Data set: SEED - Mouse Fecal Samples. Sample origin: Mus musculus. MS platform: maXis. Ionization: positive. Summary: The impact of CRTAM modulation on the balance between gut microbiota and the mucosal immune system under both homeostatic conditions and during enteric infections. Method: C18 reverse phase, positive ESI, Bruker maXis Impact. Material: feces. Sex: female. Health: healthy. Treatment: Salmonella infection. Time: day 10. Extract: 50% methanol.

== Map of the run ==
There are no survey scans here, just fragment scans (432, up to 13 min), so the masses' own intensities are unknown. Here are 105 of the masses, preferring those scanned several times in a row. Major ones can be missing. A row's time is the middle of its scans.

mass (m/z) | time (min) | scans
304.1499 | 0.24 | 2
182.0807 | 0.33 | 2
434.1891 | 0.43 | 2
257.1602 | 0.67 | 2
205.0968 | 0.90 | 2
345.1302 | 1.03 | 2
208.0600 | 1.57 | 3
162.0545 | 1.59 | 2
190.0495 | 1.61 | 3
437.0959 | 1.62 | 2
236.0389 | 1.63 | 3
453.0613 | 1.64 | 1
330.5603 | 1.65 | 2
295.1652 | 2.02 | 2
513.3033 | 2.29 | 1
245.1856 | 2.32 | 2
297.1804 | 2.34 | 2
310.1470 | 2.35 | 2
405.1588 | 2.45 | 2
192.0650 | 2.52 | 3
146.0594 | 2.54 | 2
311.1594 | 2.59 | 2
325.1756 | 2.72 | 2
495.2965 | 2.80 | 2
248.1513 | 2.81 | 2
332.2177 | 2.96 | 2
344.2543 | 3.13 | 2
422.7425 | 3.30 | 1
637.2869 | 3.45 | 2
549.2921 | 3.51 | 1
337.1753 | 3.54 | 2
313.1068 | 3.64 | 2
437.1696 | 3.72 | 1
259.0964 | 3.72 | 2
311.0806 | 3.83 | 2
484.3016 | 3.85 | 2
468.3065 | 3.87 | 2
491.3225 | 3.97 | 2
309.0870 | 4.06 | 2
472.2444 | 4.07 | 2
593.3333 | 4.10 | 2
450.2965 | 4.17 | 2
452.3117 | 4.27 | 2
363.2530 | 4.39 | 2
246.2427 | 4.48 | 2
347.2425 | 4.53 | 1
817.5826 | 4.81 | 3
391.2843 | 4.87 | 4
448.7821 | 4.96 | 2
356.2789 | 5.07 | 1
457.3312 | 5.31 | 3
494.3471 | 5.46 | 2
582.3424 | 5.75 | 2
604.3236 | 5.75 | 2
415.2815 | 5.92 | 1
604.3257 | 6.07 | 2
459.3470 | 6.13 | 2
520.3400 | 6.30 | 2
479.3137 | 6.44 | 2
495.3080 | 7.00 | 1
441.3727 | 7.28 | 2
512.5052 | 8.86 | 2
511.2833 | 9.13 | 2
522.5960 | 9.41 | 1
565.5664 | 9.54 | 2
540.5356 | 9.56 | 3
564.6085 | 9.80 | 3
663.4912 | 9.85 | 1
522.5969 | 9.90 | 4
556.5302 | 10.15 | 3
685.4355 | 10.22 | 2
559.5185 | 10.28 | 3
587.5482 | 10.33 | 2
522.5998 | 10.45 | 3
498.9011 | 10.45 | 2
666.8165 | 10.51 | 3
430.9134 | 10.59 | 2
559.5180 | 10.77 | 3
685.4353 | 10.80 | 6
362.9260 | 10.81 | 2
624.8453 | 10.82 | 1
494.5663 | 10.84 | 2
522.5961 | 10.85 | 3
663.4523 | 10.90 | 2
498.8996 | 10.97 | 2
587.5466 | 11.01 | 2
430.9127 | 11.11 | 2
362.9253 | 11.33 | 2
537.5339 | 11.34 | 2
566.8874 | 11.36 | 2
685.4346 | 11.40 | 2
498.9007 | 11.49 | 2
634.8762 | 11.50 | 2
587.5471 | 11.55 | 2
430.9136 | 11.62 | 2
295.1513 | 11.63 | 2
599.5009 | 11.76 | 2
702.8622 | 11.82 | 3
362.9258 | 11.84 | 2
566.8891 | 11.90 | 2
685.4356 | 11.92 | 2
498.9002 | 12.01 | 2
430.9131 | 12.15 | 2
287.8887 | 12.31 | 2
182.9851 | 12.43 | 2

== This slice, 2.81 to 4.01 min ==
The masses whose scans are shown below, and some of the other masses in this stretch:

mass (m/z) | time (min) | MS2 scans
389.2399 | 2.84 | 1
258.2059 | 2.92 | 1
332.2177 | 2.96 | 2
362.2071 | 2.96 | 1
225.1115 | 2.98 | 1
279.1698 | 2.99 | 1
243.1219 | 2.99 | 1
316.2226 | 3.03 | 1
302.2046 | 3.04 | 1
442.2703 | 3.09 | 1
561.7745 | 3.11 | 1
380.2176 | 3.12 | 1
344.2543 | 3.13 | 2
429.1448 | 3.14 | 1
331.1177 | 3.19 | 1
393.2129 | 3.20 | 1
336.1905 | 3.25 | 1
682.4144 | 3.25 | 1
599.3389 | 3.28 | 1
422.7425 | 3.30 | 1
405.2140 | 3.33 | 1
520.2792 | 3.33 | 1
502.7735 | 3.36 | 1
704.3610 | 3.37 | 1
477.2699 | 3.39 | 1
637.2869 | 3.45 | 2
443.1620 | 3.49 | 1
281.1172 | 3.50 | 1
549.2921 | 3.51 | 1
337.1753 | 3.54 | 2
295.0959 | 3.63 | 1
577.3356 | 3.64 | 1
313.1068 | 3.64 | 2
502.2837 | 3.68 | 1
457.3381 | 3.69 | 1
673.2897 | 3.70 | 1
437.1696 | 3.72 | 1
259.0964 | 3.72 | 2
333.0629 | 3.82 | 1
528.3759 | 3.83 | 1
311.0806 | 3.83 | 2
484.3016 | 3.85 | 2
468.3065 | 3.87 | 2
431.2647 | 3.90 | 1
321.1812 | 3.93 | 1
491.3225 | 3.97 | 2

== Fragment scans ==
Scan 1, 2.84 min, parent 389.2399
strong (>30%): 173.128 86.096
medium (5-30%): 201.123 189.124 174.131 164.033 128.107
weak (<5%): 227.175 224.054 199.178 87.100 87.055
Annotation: Ion C17H33N4O6+, likely [M+H]+ of C17H32N4O6; structure open. Likely class: Polypeptides.
Assigned peaks: m/z 86.096 C5H12N+; m/z 128.107 C7H14NO+; m/z 164.033 C8H6NO3+; m/z 173.128 C8H17N2O2+; m/z 201.123 C9H17N2O3+ (C8H16N2O3 lost)
Chance of each structure for C17H32N4O6 [M+H]+: CC(C)CC(NC(=O)C(N)CO)C(=O)NC(CC(C)C)C(=O)NCC(=O)O (in silico) 0.12; CCC(C)C(NC(=O)C(N)CO)C(=O)NC(CC(C)C)C(=O)NCC(=O)O (in silico) 0.03; not listed 0.85

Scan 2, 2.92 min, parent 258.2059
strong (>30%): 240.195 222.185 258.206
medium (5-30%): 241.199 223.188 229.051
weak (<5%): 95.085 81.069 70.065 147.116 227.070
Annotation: Ion C14H28NO3+, likely [M+H]+ of C14H27NO3; structure open.
Assigned peaks: m/z 95.085 C7H11+ (C7H17NO3 lost); m/z 222.185 C14H24NO+ (2 H2O lost); m/z 240.195 C14H26NO2+ (H2O lost); m/z 258.206 precursor
Chance of each structure for C14H27NO3 [M+H]+: CC1NC(CCCCCCCC(=O)O)CCC1O 0.21; not listed 0.79

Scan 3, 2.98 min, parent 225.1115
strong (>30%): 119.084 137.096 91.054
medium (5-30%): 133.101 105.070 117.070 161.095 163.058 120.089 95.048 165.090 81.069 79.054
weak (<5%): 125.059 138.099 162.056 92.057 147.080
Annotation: Composition C12H17O4+; not identified further.
Assigned peaks: m/z 79.054 C6H7+ (C6H10O4 lost); m/z 81.069 C6H9+ (C6H8O4 lost); m/z 91.054 C7H7+ (C5H10O4 lost); m/z 95.048 C6H7O+ (C6H10O3 lost); m/z 105.070 C8H9+ (C4H8O4 lost); m/z 117.070 C9H9+ (C3H8O4 lost); m/z 119.084 C9H11+ (C3H6O4 lost); m/z 125.059 C7H9O2+ (C5H8O2 lost); m/z 133.101 C10H13+ (C2H4O4 lost); m/z 137.096 C9H13O+ (C3H4O3 lost); m/z 147.080 C10H11O+ (C2H6O3 lost); m/z 161.095 C11H13O+ (CH2O2 + H2O lost); m/z 165.090 C10H13O2+ (C2H4O2 lost)

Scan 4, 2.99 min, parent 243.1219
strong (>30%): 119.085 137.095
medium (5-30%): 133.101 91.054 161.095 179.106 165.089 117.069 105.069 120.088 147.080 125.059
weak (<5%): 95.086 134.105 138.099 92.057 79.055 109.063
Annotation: Ion C12H19O5+, likely [M+H]+ of C12H18O5; structure open.
Assigned peaks: m/z 91.054 C7H7+ (C5H12O5 lost); m/z 95.086 C7H11+ (C5H8O5 lost); m/z 105.069 C8H9+ (C4H10O5 lost); m/z 117.069 C9H9+; m/z 119.085 C9H11+ (C3H8O5 lost); m/z 125.059 C7H9O2+ (C5H10O3 lost); m/z 133.101 C10H13+ (C2H6O5 lost); m/z 137.095 C9H13O+ (C3H6O4 lost); m/z 147.080 C10H11O+; m/z 161.095 C11H13O+; m/z 179.106 C11H15O2+ (CH2O2 + H2O lost)

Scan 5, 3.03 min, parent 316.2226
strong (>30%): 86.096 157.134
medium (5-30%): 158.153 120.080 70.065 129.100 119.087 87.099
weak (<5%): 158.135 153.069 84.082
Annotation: Ion C15H30N3O4+, likely [M+H]+ of C15H29N3O4; structure open.
Assigned peaks: m/z 70.065 C4H8N+; m/z 86.096 C5H12N+; m/z 120.080 C8H10N+; m/z 158.153 C9H20NO+ (C6H10N2O3 lost)
Chance of each structure for C15H29N3O4 [M+H]+: Ala-Ile-Ile, CCC(C)C(NC(=O)C(NC(=O)C(C)N)C(C)CC)C(=O)O 0.08; Ala-Ile-Leu, CCC(C)C(NC(=O)C(C)N)C(=O)NC(CC(C)C)C(=O)O 0.06; Ala-Leu-Ile, CCC(C)C(NC(=O)C(CC(C)C)NC(=O)C(C)N)C(=O)O 0.05; Ala-Leu-Leu, CC(C)CC(NC(=O)C(CC(C)C)NC(=O)C(C)N)C(=O)O 0.03; not listed 0.78

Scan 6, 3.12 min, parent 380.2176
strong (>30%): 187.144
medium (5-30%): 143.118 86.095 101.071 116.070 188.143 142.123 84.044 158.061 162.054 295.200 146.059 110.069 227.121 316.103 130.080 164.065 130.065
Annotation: Ion C19H30N3O5+, likely [M+H]+ of C19H29N3O5; structure open. Likely class: Polypeptides.
Assigned peaks: m/z 84.044 C4H6NO+; m/z 101.071 C4H9N2O+; m/z 116.070 C5H10NO2+; m/z 130.065 C9H8N+; m/z 142.123 C8H16NO+; m/z 143.118 C7H15N2O+; m/z 146.059 C9H8NO+; m/z 162.054 C9H8NO2+; m/z 164.065 C4H10N3O4+; m/z 187.144 C9H19N2O2+ (C10H11NO3 lost); m/z 188.143 C13H18N+ (C6H12N2O5 lost); m/z 295.200 C16H27N2O3+ (C3H3NO2 lost)
Chance of each structure for C19H29N3O5 [M+H]+: Thr-Leu-Phe, CC(C)CC(NC(=O)C(N)C(C)O)C(=O)NC(Cc1ccccc1)C(=O)O 0.07; Thr-Ile-Phe, CCC(C)C(NC(=O)C(N)C(C)O)C(=O)NC(Cc1ccccc1)C(=O)O 0.05; not listed 0.88

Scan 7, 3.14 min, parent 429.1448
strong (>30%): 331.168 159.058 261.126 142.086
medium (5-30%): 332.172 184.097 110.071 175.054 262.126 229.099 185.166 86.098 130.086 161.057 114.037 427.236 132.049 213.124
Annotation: Ion C15H30N2O8PS+, likely [M+H]+ of C15H29N2O8PS; structure open.
Assigned peaks: m/z 114.037 C5H8NS+; m/z 130.086 C6H12NO2+; m/z 142.086 C7H12NO2+; m/z 159.058 C6H11N2OS+; m/z 184.097 C9H14NO3+; m/z 213.124 C8H22O4P+; m/z 229.099 C10H17N2O2S+; m/z 261.126 C11H21N2O3S+ (C4H9O5P lost); m/z 331.168 C15H27N2O4S+ (H3PO4 lost)
Chance of each structure for C15H29N2O8PS [M+H]+: butanoyl-4'-phosphopantetheine, CCCC(=O)SCCNC(=O)CCNC(=O)C(O)C(C)(C)COP(=O)(O)O 0.47; not listed 0.53

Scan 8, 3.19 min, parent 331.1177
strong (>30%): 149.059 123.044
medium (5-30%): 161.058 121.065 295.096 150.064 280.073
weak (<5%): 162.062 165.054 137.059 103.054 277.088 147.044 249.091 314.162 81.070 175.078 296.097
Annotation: Ion C18H19O6+, likely [M+H]+ of C18H18O6; structure open.
Assigned peaks: m/z 121.065 C8H9O+; m/z 123.044 C7H7O2+; m/z 149.059 C9H9O2+ (C9H10O4 lost); m/z 161.058 C10H9O2+ (C8H10O4 lost); m/z 165.054 C9H9O3+ (C9H10O3 lost); m/z 295.096 C18H15O4+ (2 H2O lost)
Chance of each structure for C18H18O6 [M+H]+: 3,4-bis[(3,4-dihydroxyphenyl)methyl]oxolan-2-one, O=C1OCC(Cc2ccc(O)c(O)c2)C1Cc1ccc(O)c(O)c1 0.13; O=C1OCC(Cc2cc(O)cc(O)c2)C1Cc1cc(O)cc(O)c1 (in silico) 0.06; not listed 0.81

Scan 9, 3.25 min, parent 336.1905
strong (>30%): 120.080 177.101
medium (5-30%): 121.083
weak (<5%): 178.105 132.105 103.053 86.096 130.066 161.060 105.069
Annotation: Ion C17H26N3O4+, likely [M+H]+ of C17H25N3O4; structure open.
Assigned peaks: m/z 120.080 C8H10N+; m/z 177.101 C10H13N2O+ (C7H13NO3 lost)
Chance of each structure for C17H25N3O4 [M+H]+: Gly-Phe-Leu, CC(C)CC(NC(=O)C(Cc1ccccc1)NC(=O)CN)C(=O)O 0.20; Gly-Phe-Ile, CCC(C)C(NC(=O)C(Cc1ccccc1)NC(=O)CN)C(=O)O 0.06; Phe-Gly-Leu, CC(C)CC(NC(=O)CNC(=O)C(N)Cc1ccccc1)C(=O)O 0.03; not listed 0.71

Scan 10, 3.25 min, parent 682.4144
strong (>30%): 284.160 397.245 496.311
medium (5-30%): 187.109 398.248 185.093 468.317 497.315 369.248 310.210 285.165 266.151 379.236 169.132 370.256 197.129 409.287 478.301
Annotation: Ion C32H56N7O9+, likely [M+H]+ of C32H55N7O9; structure open. Likely class: Polypeptides.
Assigned peaks: m/z 310.210 C16H28N3O3+; m/z 379.236 C21H33NO5+•; m/z 496.311 C24H42N5O6+ (C8H14N2O3 lost)

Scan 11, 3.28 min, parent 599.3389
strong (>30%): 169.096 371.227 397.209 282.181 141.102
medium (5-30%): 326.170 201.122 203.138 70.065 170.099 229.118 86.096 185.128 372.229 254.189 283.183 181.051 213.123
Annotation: Ion C27H47N6O9+, likely [M+H]+ of C27H46N6O9; structure open. Likely class: Polypeptides.
Assigned peaks: m/z 70.065 C4H8N+; m/z 86.096 C5H12N+; m/z 141.102 C7H13N2O+; m/z 169.096 C8H13N2O2+; m/z 185.128 C9H17N2O2+; m/z 201.122 C9H17N2O3+; m/z 203.138 C9H19N2O3+; m/z 213.123 C10H17N2O3+; m/z 254.189 C18H24N+; m/z 282.181 C14H24N3O3+; m/z 326.170 C15H24N3O5+; m/z 397.209 C20H31NO7+•

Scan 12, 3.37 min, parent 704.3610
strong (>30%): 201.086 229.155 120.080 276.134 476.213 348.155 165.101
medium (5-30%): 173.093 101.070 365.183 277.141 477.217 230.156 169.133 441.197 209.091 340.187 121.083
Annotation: Ion C33H50N7O10+, likely [M+H]+ of C33H49N7O10; structure open. Likely class: Polypeptides.
Assigned peaks: m/z 101.070 C4H9N2O+; m/z 120.080 C8H10N+; m/z 165.101 C9H13N2O+; m/z 169.133 C9H17N2O+; m/z 201.086 C8H13N2O4+; m/z 209.091 C10H13N2O3+; m/z 229.155 C11H21N2O3+; m/z 276.134 C14H18N3O3+; m/z 277.141 C12H17N6O2+; m/z 441.197 C19H29N4O8+

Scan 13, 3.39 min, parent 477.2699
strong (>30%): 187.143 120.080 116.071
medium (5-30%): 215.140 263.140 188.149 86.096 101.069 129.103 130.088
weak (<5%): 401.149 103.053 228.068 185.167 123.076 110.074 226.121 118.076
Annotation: Ion C24H37N4O6+, likely [M+H]+ of C24H36N4O6; structure open. Likely class: Polypeptides.
Assigned peaks: m/z 86.096 C5H12N+; m/z 116.071 C5H10NO2+; m/z 120.080 C8H10N+; m/z 187.143 C9H19N2O2+
Chance of each structure for C24H36N4O6 [M+H]+: CCC(C)C(NC(=O)C(N)C(C)O)C(=O)NC(Cc1ccccc1)C(=O)N1CCCC1C(=O)O (in silico) 0.19; CC(C)CC(NC(=O)C(N)C(C)O)C(=O)NC(Cc1ccccc1)C(=O)N1CCCC1C(=O)O (in silico) 0.03; not listed 0.78

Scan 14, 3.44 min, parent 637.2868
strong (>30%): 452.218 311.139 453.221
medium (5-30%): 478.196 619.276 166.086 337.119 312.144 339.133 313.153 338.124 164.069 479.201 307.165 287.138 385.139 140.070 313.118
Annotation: Ion C33H41N4O9+, likely [M+H]+ of C33H40N4O9; structure open.
Assigned peaks: m/z 140.070 C7H10NO2+; m/z 164.069 C9H10NO2+; m/z 166.086 C9H12NO2+; m/z 287.138 C16H19N2O3+; m/z 307.165 C16H23N2O4+; m/z 311.139 C18H19N2O3+; m/z 313.118 C17H17N2O4+; m/z 313.153 C18H21N2O3+; m/z 337.119 C19H17N2O4+; m/z 338.124 C19H18N2O4+•; m/z 339.133 C19H19N2O4+; m/z 385.139 C20H21N2O6+; m/z 478.196 C26H28N3O6+ (C7H13NO3 lost); m/z 619.276 C33H39N4O8+ (H2O lost)
Chance of each structure for C33H40N4O9 [M+H]+: CC1=C(CCC(=O)O)C(=Cc2[nH]c(CC3NC(=O)C(C(O)CO)=C3C)c(C)c2CCC(=O)O)N=C1C=C1NC(=O)C(C)=C1CCO (in silico) 0.06; Cc1c(C=O)[nH]c(Cc2[nH]c3c(c2C)C(=O)C(C(=O)O)C3c2[nH]c(CC3NC(=O)C(CO)C3C)c(C)c2CCC(=O)O)c1CCO (in silico) 0.04; not listed 0.90

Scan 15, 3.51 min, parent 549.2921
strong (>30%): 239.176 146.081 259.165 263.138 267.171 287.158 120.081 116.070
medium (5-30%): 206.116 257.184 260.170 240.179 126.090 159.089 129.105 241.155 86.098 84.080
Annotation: Ion C27H41N4O8+, likely [M+H]+ of C27H40N4O8; structure open.
Assigned peaks: m/z 84.080 C5H10N+; m/z 116.070 C5H10NO2+; m/z 120.081 C8H10N+; m/z 126.090 C7H12NO+; m/z 146.081 C6H12NO3+; m/z 206.116 C12H16NO2+; m/z 239.176 C13H23N2O2+; m/z 257.184 C13H25N2O3+; m/z 259.165 C12H23N2O4+; m/z 263.138 C14H19N2O3+; m/z 267.171 C17H21N3+•; m/z 287.158 C13H23N2O5+

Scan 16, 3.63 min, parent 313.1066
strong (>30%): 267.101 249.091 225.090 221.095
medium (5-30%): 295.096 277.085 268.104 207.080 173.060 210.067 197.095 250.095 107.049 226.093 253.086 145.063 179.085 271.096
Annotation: Composition C18H17O5+; not identified further.
Assigned peaks: m/z 107.049 C7H7O+; m/z 145.063 C10H9O+ (C8H8O4 lost); m/z 173.060 C11H9O2+ (C7H8O3 lost); m/z 179.085 C14H11+ (C4H6O5 lost); m/z 197.095 C14H13O+ (C4H4O4 lost); m/z 207.080 C15H11O+ (C3H6O4 lost); m/z 221.095 C16H13O+ (C2H4O4 lost); m/z 225.090 C15H13O2+ (C3H4O3 lost); m/z 249.091 C17H13O2+ (CH2O2 + H2O lost); m/z 253.086 C16H13O3+ (C2H4O2 lost); m/z 267.101 C17H15O3+ (CH2O2 lost); m/z 271.096 C16H15O4+ (C2H2O lost); m/z 277.085 C18H13O3+ (2 H2O lost); m/z 295.096 C18H15O4+ (H2O lost)

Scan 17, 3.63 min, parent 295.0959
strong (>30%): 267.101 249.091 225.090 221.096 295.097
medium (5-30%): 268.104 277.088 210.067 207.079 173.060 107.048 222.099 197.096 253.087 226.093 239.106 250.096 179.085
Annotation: Composition C18H15O4+; not identified further.
Assigned peaks: m/z 107.048 C7H7O+ (C11H8O3 lost); m/z 179.085 C14H11+ (C4H4O4 lost); m/z 197.096 C14H13O+ (C4H2O3 lost); m/z 207.079 C15H11O+ (C3H4O3 lost); m/z 210.067 C14H10O2+•; m/z 221.096 C16H13O+ (C2H2O3 lost); m/z 225.090 C15H13O2+ (C3H2O2 lost); m/z 239.106 C16H15O2+ (C2O2 lost); m/z 249.091 C17H13O2+ (CH2O2 lost); m/z 267.101 C17H15O3+ (CO lost); m/z 295.097 precursor

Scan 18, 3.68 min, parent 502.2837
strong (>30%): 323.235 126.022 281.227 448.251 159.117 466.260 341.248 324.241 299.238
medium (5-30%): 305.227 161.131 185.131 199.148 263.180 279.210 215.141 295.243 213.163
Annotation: Ion C25H44NO7S+, likely [M+H]+ of C25H43NO7S; structure open. Likely class: Steroids and steroid derivatives.
Assigned peaks: m/z 126.022 C2H8NO3S+; m/z 159.117 C12H15+; m/z 161.131 C12H17+; m/z 185.131 C14H17+; m/z 213.163 C16H21+; m/z 295.243 C19H35S+; m/z 299.238 C18H35OS+; m/z 305.227 C23H29+; m/z 323.235 C23H31O+; m/z 448.251 C25H38NO4S+ (3 H2O lost); m/z 466.260 C25H40NO5S+ (2 H2O lost)
Chance of each structure for C25H43NO7S [M+H]+: CC(CC(=O)NCCS(=O)(=O)O)C1CCC2C3C(O)C(O)C4CC(O)CCC4(C)C3CCC12C (in silico) 0.21; CC12CCC(O)CC1CC(O)C1C2CC(O)C2(C)C(CCCC(=O)NCCS(=O)(=O)O)CCC12 0.05; CC(CC(=O)NCCS(=O)(=O)O)C1CCC2C3C(O)CC4CC(O)CCC4(C)C3CC(O)C12C 0.03; not listed 0.71

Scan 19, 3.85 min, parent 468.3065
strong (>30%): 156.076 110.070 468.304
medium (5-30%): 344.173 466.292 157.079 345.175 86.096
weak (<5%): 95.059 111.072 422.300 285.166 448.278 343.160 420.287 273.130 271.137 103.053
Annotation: Best ion formula, uncertain: C24H42N3O6+. A better scan would help confirm this.
Assigned peaks: m/z 86.096 C5H12N+; m/z 95.059 C5H7N2+; m/z 110.070 C5H8N3+; m/z 156.076 C6H10N3O2+; m/z 468.304 precursor

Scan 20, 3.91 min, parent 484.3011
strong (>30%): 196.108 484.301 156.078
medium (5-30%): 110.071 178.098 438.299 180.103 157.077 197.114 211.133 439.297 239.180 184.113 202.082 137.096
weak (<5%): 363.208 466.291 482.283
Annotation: Ion C24H42N3O7+, likely [M+H]+ of C24H41N3O7; structure open. Likely class: Carboxylic acids and derivatives. A better scan would help confirm this.
Assigned peaks: m/z 110.071 C5H8N3+; m/z 137.096 C9H13O+; m/z 178.098 C9H12N3O+; m/z 196.108 C9H14N3O2+; m/z 202.082 C7H12N3O4+; m/z 211.133 C12H19O3+; m/z 466.291 C24H40N3O6+ (H2O lost); m/z 484.301 precursor

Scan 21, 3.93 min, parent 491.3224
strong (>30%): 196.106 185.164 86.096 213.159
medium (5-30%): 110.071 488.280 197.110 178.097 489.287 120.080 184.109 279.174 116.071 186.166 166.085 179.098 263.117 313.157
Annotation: Best ion formula, uncertain: C26H43N4O5+.
Assigned peaks: m/z 86.096 C5H12N+; m/z 110.071 C5H8N3+; m/z 120.080 C8H10N+; m/z 166.085 C9H12NO2+; m/z 178.097 C9H12N3O+; m/z 185.164 C10H21N2O+; m/z 196.106 C9H14N3O2+; m/z 213.159 C11H21N2O2+; m/z 263.117 C17H15N2O+

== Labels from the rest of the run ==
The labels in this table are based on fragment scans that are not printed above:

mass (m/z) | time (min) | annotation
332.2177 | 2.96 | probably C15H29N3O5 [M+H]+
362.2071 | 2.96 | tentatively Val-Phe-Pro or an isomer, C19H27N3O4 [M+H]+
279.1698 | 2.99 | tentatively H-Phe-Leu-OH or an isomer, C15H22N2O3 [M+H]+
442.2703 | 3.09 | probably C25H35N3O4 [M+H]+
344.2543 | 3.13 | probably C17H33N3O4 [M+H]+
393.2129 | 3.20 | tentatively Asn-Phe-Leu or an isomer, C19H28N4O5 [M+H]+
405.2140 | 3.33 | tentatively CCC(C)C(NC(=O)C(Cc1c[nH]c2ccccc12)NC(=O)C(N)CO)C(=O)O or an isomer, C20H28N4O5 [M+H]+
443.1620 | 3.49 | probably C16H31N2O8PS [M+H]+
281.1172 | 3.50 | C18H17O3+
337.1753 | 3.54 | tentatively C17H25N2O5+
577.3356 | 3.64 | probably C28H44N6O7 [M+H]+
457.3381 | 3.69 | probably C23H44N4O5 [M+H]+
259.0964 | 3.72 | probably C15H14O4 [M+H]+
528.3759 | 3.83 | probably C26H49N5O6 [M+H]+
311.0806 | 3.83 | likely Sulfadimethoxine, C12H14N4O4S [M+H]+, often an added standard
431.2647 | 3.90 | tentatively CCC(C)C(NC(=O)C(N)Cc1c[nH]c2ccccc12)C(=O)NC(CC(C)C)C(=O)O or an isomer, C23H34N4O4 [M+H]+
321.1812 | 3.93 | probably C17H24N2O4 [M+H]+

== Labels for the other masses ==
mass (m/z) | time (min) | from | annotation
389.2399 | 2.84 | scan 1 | probably C17H32N4O6 [M+H]+
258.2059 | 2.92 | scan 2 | probably C14H27NO3 [M+H]+
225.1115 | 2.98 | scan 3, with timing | probably [M+H-H2O]+ of the molecule that gives 243.1219 (C12H18O5)
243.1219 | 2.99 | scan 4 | probably C12H18O5 [M+H]+
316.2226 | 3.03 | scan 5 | probably C15H29N3O4 [M+H]+
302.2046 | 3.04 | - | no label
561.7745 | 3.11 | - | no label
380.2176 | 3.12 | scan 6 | probably C19H29N3O5 [M+H]+
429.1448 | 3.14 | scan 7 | probably C15H29N2O8PS [M+H]+
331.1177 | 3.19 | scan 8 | probably C18H18O6 [M+H]+
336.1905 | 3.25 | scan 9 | probably C17H25N3O4 [M+H]+
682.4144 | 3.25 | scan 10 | probably C32H55N7O9 [M+H]+
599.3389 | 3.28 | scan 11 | probably C27H46N6O9 [M+H]+
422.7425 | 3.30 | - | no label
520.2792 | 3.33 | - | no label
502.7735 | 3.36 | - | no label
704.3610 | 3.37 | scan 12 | probably C33H49N7O10 [M+H]+
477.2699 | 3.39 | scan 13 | probably C24H36N4O6 [M+H]+
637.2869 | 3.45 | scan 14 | probably C33H40N4O9 [M+H]+
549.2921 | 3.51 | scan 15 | probably C27H40N4O8 [M+H]+
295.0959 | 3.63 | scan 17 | C18H15O4+
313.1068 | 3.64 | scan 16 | C18H17O5+
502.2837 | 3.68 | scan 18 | probably C25H43NO7S [M+H]+
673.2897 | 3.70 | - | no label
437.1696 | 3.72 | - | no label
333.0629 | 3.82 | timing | probably [M+Na]+ of the molecule that gives 311.0806 (likely Sulfadimethoxine), often an added standard
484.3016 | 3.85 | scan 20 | probably C24H41N3O7 [M+H]+
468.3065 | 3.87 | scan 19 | tentatively C24H42N3O6+
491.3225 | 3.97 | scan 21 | tentatively C26H43N4O5+

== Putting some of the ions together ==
- At 2.99 min, 2 masses probably come from one molecule, C12H18O5: 243.1219 [M+H]+ and 225.1115 [M+H-H2O]+.
- At 3.83 min, 2 masses probably come from one molecule, likely Sulfadimethoxine (C12H14N4O4S), often an added standard: 311.0806 [M+H]+ and 333.0629 [M+Na]+.